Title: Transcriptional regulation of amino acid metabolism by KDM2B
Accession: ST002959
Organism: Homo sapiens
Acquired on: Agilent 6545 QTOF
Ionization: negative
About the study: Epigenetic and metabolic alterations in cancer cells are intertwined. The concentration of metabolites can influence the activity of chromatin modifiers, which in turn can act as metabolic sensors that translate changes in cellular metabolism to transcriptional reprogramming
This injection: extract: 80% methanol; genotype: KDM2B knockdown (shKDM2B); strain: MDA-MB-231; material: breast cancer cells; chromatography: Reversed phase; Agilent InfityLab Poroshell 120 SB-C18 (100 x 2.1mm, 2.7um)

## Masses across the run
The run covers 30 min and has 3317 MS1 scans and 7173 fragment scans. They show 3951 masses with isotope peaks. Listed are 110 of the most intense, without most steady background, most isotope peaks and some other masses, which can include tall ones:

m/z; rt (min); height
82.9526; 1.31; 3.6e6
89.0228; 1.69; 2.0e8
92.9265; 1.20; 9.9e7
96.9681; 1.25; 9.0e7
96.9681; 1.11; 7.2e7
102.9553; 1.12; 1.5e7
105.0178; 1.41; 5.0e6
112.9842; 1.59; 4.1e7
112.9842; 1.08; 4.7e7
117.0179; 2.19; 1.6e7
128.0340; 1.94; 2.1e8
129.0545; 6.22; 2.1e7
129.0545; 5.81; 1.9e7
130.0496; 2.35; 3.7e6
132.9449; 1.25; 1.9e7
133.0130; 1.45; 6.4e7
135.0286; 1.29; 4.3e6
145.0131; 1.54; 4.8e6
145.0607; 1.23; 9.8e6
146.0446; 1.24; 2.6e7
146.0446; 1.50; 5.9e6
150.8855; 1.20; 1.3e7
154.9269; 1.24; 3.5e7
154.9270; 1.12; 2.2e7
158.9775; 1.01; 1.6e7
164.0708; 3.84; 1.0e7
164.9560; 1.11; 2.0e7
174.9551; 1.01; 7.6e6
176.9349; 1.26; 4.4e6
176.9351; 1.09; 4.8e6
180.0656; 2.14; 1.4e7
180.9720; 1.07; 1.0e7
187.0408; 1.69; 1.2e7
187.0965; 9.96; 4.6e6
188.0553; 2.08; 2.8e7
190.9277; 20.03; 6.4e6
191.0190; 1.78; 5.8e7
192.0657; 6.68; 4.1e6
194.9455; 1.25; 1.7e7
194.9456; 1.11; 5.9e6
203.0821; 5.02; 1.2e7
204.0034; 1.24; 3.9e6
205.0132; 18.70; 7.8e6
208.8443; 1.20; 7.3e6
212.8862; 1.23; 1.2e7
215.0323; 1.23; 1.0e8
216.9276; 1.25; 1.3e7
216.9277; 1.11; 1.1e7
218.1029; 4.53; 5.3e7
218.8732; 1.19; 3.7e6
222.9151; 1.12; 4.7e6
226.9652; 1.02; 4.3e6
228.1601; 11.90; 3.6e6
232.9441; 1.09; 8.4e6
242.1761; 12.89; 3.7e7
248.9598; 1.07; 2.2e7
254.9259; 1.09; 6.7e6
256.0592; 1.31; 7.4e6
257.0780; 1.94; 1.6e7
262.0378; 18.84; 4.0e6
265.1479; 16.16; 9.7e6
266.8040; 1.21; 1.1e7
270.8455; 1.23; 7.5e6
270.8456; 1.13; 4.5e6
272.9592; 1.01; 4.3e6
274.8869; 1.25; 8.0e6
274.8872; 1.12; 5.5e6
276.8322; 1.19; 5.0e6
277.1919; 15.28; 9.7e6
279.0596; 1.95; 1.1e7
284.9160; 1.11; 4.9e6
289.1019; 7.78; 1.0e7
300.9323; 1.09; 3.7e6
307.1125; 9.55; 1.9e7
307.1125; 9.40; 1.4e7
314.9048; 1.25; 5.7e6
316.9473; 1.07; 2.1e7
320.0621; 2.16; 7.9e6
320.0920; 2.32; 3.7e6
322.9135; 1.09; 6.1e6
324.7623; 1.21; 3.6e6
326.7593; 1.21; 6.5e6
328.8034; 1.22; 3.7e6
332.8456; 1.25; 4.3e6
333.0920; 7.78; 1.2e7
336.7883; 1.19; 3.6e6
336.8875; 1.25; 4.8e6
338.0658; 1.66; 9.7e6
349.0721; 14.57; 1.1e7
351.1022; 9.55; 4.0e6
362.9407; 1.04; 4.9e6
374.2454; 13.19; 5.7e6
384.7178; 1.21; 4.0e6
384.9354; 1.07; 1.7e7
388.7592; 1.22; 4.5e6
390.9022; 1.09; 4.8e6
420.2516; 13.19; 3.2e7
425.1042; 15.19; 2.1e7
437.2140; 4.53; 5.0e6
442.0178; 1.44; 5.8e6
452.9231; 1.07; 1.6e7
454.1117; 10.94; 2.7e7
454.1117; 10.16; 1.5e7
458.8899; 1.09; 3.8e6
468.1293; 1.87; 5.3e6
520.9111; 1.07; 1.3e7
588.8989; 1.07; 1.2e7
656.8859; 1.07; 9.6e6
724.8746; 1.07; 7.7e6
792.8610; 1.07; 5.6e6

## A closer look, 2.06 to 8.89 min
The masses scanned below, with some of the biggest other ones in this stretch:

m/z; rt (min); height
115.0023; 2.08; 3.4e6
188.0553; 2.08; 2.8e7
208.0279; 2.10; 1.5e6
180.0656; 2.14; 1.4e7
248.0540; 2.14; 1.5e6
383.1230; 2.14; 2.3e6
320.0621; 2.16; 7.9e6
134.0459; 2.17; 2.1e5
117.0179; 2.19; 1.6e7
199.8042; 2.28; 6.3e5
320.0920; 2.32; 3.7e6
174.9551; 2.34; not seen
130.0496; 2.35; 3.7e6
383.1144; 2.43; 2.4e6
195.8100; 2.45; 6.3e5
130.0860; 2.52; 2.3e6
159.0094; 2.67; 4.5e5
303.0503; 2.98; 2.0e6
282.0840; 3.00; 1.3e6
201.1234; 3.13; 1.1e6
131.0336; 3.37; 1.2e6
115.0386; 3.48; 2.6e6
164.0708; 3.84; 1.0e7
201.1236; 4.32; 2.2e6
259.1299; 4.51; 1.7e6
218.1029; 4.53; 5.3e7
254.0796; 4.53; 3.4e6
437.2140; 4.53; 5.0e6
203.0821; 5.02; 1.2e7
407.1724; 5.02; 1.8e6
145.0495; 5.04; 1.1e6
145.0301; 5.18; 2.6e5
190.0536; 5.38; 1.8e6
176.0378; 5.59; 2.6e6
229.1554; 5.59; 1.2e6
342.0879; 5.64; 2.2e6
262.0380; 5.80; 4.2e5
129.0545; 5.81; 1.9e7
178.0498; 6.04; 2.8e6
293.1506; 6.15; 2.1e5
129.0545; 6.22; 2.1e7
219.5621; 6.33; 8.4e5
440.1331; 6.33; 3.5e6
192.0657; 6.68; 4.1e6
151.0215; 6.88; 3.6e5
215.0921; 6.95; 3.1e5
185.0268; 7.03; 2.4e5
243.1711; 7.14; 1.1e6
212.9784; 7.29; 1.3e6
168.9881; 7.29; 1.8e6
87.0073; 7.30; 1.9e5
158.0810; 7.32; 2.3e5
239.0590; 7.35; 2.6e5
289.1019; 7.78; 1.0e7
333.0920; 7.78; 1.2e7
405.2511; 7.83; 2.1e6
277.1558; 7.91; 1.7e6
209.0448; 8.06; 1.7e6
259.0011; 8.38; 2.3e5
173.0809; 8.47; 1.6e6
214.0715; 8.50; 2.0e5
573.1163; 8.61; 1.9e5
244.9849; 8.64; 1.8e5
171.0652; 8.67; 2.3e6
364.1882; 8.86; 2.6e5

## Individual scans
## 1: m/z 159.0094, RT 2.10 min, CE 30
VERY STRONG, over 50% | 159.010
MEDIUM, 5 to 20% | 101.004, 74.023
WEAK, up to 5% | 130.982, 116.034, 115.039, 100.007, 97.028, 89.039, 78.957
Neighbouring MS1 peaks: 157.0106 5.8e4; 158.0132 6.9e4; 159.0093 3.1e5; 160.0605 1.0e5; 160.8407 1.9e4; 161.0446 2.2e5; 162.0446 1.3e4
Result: Unassigned.

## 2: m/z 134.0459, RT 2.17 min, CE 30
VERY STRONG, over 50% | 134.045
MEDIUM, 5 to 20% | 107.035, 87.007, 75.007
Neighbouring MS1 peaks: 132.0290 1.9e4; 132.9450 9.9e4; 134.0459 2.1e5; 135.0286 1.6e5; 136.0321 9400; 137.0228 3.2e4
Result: Ion C4H8NO4-, likely [M-H]- of C4H9NO4; structure open. A better scan would help confirm this. (p = 0.78).
Chance of each structure for C4H9NO4 [M-H]-:
  3-amino-2,3-dihydroxybutanoic acid, CC(N)(O)C(O)C(=O)O, p=10%
  2-(2-hydroxyethylamino)oxyacetic acid, O=C(O)CONCCO, p=4%
  2-[2-(hydroxyamino)ethoxy]acetic acid, O=C(O)COCCNO, p=3%
  2-(methoxymethylamino)oxyacetic acid, COCNOCC(=O)O, p=3%
  4-amino-2,3-dihydroxybutanoic acid, NCC(O)C(O)C(=O)O, p=3%
  other, p=77%
Annotated peaks:
  75.007 C2H3O3- (C2H5NO lost)
  87.007 C3H3O3- (CH5NO lost)
  107.035 C3H7O4- (HCN lost)
  134.045 C4H8NO4- (precursor)

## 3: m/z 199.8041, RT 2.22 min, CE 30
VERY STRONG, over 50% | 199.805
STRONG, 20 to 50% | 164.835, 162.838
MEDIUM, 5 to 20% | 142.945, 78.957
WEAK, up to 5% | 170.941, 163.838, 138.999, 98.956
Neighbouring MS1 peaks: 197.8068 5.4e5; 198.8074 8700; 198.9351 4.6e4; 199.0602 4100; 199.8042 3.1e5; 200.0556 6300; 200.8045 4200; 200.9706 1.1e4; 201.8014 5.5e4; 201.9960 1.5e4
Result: Likely inorganic or metal-containing ion. (p = 0.80)

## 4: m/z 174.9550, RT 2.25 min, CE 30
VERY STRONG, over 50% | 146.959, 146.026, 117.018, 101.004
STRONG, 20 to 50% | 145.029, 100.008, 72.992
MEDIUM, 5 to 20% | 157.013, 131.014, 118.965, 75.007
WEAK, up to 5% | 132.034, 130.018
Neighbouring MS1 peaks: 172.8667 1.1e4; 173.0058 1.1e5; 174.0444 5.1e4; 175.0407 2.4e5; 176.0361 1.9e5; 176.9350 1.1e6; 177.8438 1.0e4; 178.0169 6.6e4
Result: Mass differences fit CO to 146.959.

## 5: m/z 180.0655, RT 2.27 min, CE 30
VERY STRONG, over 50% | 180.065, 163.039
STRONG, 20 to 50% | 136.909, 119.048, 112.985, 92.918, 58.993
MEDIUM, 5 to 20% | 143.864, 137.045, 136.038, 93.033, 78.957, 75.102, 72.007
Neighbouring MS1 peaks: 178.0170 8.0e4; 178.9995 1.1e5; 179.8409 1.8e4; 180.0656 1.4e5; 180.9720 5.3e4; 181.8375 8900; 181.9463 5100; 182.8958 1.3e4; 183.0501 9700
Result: Ion C9H10NO3-, likely [M-H]- of C9H11NO3; structure open.

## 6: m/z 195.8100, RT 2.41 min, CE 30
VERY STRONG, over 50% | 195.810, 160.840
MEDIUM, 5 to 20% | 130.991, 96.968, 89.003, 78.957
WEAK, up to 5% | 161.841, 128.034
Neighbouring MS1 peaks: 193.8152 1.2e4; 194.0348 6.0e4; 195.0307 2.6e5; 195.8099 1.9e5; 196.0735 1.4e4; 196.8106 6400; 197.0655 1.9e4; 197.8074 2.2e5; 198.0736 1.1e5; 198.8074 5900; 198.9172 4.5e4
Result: Likely inorganic or metal-containing ion. (p = 0.80) The spectrum may be mixed.

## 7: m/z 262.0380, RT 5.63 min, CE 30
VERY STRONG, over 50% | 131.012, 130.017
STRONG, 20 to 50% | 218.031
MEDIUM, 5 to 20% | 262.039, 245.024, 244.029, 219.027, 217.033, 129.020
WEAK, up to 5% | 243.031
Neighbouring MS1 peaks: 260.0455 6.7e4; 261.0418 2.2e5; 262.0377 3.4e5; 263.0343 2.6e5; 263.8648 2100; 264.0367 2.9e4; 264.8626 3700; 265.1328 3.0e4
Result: Likely metal adduct ion. (p = 0.60)

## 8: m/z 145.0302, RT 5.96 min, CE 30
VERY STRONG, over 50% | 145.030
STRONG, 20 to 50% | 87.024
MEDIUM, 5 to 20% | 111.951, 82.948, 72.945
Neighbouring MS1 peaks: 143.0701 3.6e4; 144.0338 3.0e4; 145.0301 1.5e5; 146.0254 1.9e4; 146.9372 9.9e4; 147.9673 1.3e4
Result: Likely inorganic or metal-containing ion. (p = 0.65)

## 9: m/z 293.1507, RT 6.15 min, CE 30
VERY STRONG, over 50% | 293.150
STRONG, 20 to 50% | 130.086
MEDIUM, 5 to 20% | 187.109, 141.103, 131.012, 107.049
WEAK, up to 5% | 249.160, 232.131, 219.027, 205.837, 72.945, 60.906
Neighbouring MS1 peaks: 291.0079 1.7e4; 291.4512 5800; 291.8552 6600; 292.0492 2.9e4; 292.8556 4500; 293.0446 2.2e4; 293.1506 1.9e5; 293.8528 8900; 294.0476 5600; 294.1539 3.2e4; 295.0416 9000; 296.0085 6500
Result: Mass differences fit CO2 to 249.160.

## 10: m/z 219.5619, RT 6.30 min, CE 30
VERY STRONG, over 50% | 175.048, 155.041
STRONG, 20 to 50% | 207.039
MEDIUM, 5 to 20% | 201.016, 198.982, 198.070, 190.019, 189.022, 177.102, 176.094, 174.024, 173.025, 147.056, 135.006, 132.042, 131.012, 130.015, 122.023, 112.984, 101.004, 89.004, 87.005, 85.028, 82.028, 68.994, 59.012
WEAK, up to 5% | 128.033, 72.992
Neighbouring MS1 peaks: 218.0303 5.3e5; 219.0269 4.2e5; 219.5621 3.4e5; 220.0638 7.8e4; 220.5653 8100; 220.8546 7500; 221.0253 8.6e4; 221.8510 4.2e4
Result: Likely multiply charged ion. Another ion of the same compound would help confirm this. (p = 0.90) The spectrum may be mixed.

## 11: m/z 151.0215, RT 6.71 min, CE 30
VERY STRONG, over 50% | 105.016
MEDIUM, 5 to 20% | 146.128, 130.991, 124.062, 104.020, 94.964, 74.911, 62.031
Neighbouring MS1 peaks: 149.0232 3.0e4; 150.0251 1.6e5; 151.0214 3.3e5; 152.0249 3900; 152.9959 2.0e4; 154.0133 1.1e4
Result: Mass differences fit CH2O2 to 105.016.

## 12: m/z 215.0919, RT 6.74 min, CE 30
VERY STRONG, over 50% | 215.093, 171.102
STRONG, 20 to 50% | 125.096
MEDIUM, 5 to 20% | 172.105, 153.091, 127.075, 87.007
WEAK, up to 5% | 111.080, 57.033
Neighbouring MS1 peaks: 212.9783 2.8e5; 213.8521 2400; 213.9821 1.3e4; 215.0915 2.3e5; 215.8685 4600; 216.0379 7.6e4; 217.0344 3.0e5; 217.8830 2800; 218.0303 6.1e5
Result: Unassigned.

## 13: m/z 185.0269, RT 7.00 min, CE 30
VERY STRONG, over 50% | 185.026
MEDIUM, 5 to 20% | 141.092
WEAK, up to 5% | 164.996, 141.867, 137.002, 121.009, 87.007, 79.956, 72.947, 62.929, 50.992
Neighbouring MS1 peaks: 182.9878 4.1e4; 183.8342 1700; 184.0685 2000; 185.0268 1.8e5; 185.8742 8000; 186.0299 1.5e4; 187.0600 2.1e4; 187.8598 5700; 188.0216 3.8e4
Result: Mass differences fit CH2O2 + H2O to 121.009.

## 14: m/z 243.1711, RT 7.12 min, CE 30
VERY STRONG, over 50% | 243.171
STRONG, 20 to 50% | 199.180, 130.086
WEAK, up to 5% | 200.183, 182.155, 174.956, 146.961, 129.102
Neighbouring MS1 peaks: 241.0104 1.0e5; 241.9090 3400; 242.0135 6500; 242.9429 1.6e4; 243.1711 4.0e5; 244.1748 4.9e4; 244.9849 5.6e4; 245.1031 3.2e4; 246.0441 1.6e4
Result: Formula candidates: C12H23N2O3- 0.85. Top candidate: [M-H]- of C12H24N2O3. Under C12H23N2O3-: fragments: 199.180 C11H23N2O-, 130.086 C6H12NO2-, 129.102 C6H13N2O-. Mass differences fit CO2 to 199.180.

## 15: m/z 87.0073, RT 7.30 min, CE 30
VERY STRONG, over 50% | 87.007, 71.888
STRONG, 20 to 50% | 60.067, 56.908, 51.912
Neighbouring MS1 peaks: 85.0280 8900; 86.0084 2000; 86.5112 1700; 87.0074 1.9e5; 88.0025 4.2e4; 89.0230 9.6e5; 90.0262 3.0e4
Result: Likely inorganic or metal-containing ion. (p = 0.65)

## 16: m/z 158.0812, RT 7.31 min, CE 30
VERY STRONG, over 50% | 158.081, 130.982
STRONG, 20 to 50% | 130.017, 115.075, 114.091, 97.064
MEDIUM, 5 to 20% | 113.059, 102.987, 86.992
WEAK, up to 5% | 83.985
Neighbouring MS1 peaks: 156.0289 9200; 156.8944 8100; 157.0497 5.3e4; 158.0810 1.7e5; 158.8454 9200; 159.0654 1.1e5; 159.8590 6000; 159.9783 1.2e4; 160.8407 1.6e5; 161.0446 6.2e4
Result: Ion C7H12NO3-, likely [M-H]- of C7H13NO3; structure open.

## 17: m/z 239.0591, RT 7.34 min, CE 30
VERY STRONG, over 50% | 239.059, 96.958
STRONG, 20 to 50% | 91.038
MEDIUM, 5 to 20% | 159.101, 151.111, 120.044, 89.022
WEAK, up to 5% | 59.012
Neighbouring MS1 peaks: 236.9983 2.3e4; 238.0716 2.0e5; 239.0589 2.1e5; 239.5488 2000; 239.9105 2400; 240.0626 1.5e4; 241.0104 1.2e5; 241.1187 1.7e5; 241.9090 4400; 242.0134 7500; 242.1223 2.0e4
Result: Tentative composition C8H15O6S-. (p = 0.64).
Annotated peaks:
  59.012 C2H3O2- (C6H12O4S lost)
  91.038 C3H7O3- (C5H8O3S lost)
  96.958 HO4S- (C8H14O2 lost)
  159.101 C8H15O3- (SO3 lost)
  239.059 C8H15O6S- (precursor)

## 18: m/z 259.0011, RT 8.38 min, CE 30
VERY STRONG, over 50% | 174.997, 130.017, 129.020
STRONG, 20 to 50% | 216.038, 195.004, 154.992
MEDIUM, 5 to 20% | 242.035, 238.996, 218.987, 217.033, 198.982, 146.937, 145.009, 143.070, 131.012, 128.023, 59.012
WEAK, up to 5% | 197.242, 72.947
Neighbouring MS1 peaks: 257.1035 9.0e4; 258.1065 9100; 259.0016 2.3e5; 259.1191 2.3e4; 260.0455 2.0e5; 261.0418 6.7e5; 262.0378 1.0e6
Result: Tentative composition C10H8ClO6-. Another ion of the same compound would help confirm this.

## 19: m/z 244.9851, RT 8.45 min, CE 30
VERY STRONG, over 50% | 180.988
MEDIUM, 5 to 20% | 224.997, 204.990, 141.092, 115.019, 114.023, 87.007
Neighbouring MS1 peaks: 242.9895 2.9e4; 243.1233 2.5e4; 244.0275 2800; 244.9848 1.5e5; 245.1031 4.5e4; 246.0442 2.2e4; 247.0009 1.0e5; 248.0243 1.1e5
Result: Not annotated.

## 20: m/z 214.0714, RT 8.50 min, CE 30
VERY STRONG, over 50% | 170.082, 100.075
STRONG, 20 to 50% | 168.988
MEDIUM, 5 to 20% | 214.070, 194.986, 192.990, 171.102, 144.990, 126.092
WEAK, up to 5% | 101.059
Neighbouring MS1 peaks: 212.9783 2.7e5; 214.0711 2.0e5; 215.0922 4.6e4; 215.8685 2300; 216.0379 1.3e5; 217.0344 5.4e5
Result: No confident match or formula.

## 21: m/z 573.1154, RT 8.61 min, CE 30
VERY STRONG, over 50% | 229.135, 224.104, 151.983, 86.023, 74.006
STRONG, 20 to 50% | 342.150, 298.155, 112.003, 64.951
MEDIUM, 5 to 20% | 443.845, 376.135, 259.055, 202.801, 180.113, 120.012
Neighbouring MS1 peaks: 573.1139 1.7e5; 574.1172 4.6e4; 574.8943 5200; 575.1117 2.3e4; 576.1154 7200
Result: Not annotated.

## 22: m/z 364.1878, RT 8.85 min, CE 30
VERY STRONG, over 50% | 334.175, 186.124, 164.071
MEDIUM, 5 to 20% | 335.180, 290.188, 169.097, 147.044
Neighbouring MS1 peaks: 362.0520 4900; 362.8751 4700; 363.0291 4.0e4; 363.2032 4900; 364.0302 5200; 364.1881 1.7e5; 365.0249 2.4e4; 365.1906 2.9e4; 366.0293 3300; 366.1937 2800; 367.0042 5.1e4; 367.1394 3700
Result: [M-H]- of C18H27N3O5; a weak lead is Leu-Ser-Phe, CC(C)CC(N)C(=O)NC(CO)C(=O)NC(Cc1ccccc1)C(=O)O or something close to it. (p = 0.52).
Chance of each structure for C18H27N3O5 [M-H]-:
  Leu-Ser-Phe, CC(C)CC(N)C(=O)NC(CO)C(=O)NC(Cc1ccccc1)C(=O)O, p=19%
  Ile-Ser-Phe, CCC(C)C(N)C(=O)NC(CO)C(=O)NC(Cc1ccccc1)C(=O)O, p=10%
  other, p=71%
Annotated peaks:
  147.044 C9H7O2-
  164.071 C9H10NO2-
  169.097 C8H13N2O2- (C10H13NO3 lost)
  334.175 C17H24N3O4- (CH2O lost)

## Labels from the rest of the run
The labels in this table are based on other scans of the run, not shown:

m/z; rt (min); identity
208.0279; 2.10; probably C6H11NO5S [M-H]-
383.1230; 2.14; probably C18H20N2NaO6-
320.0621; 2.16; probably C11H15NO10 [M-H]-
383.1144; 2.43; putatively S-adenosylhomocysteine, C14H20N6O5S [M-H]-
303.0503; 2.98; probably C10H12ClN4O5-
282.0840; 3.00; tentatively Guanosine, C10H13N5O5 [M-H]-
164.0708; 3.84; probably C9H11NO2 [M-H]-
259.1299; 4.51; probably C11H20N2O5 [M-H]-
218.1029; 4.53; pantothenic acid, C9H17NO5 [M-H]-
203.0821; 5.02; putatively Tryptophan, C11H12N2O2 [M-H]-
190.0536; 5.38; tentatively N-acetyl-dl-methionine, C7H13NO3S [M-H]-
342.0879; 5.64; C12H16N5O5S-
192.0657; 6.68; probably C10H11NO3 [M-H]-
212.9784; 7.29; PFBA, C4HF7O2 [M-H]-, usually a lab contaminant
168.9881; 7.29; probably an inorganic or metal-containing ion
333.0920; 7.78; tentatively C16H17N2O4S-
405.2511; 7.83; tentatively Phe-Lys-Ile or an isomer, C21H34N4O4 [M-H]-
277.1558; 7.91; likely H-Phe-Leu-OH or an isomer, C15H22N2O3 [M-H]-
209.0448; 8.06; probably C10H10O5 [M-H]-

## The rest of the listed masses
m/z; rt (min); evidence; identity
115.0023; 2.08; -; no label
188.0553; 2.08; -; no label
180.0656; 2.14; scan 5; probably C9H11NO3 [M-H]-
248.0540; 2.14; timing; probably [M-H+HCOONa]- of the molecule that gives 180.0656 (C9H11NO3)
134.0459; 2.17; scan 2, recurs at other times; probably C4H9NO4 [M-H]- (perhaps background, or a peak's tail)
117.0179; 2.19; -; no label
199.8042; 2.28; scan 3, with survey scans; probably an isotope peak of 197.8070
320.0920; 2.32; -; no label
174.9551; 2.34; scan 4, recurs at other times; no label (perhaps background, or a peak's tail)
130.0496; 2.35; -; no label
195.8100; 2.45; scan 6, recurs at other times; probably an inorganic or metal-containing ion (perhaps background, or a peak's tail)
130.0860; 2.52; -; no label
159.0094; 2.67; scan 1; no label
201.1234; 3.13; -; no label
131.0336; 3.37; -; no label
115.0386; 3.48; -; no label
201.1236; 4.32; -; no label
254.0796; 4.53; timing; probably [M+Cl]- of the molecule that gives 218.1029 (pantothenic acid)
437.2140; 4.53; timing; probably [2M-H]- of the molecule that gives 218.1029 (pantothenic acid)
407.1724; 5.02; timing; probably [2M-H]- of the molecule that gives 203.0821 (putatively Tryptophan)
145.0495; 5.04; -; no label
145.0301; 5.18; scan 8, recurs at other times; probably an inorganic or metal-containing ion (perhaps background, or a peak's tail)
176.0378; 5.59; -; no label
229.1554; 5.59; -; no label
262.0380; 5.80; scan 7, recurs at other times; probably a metal adduct ion (perhaps background, or a peak's tail)
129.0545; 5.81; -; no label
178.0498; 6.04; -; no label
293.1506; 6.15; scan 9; no label
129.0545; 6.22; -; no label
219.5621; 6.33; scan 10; probably a multiply charged ion
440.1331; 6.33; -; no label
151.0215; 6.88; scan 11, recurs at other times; no label (perhaps background, or a peak's tail)
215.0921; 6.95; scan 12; no label
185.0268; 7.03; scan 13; no label
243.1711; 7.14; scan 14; no label
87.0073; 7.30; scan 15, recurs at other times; probably an inorganic or metal-containing ion (perhaps background, or a peak's tail)
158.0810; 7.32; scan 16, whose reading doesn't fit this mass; no label
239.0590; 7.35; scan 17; tentatively C8H15O6S-
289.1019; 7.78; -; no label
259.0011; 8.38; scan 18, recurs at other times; tentatively C10H8ClO6- (perhaps background, or a peak's tail)
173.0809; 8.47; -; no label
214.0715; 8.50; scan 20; no label
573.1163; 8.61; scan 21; no label
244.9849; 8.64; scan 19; no label
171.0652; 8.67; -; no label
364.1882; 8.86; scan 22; tentatively Leu-Ser-Phe or an isomer, C18H27N3O5 [M-H]-

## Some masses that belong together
- At 2.14 min, 2 masses probably come from one molecule, C9H11NO3: 180.0656 [M-H]- and 248.0540 [M-H+HCOONa]-.
- At 4.53 min, 3 masses probably come from one molecule, pantothenic acid (C9H17NO5): 218.1029 [M-H]-, 254.0796 [M+Cl]- and 437.2140 [2M-H]-.
- At 5.02 min, 2 masses probably come from one molecule, putatively Tryptophan (C11H12N2O2): 203.0821 [M-H]- and 407.1724 [2M-H]-.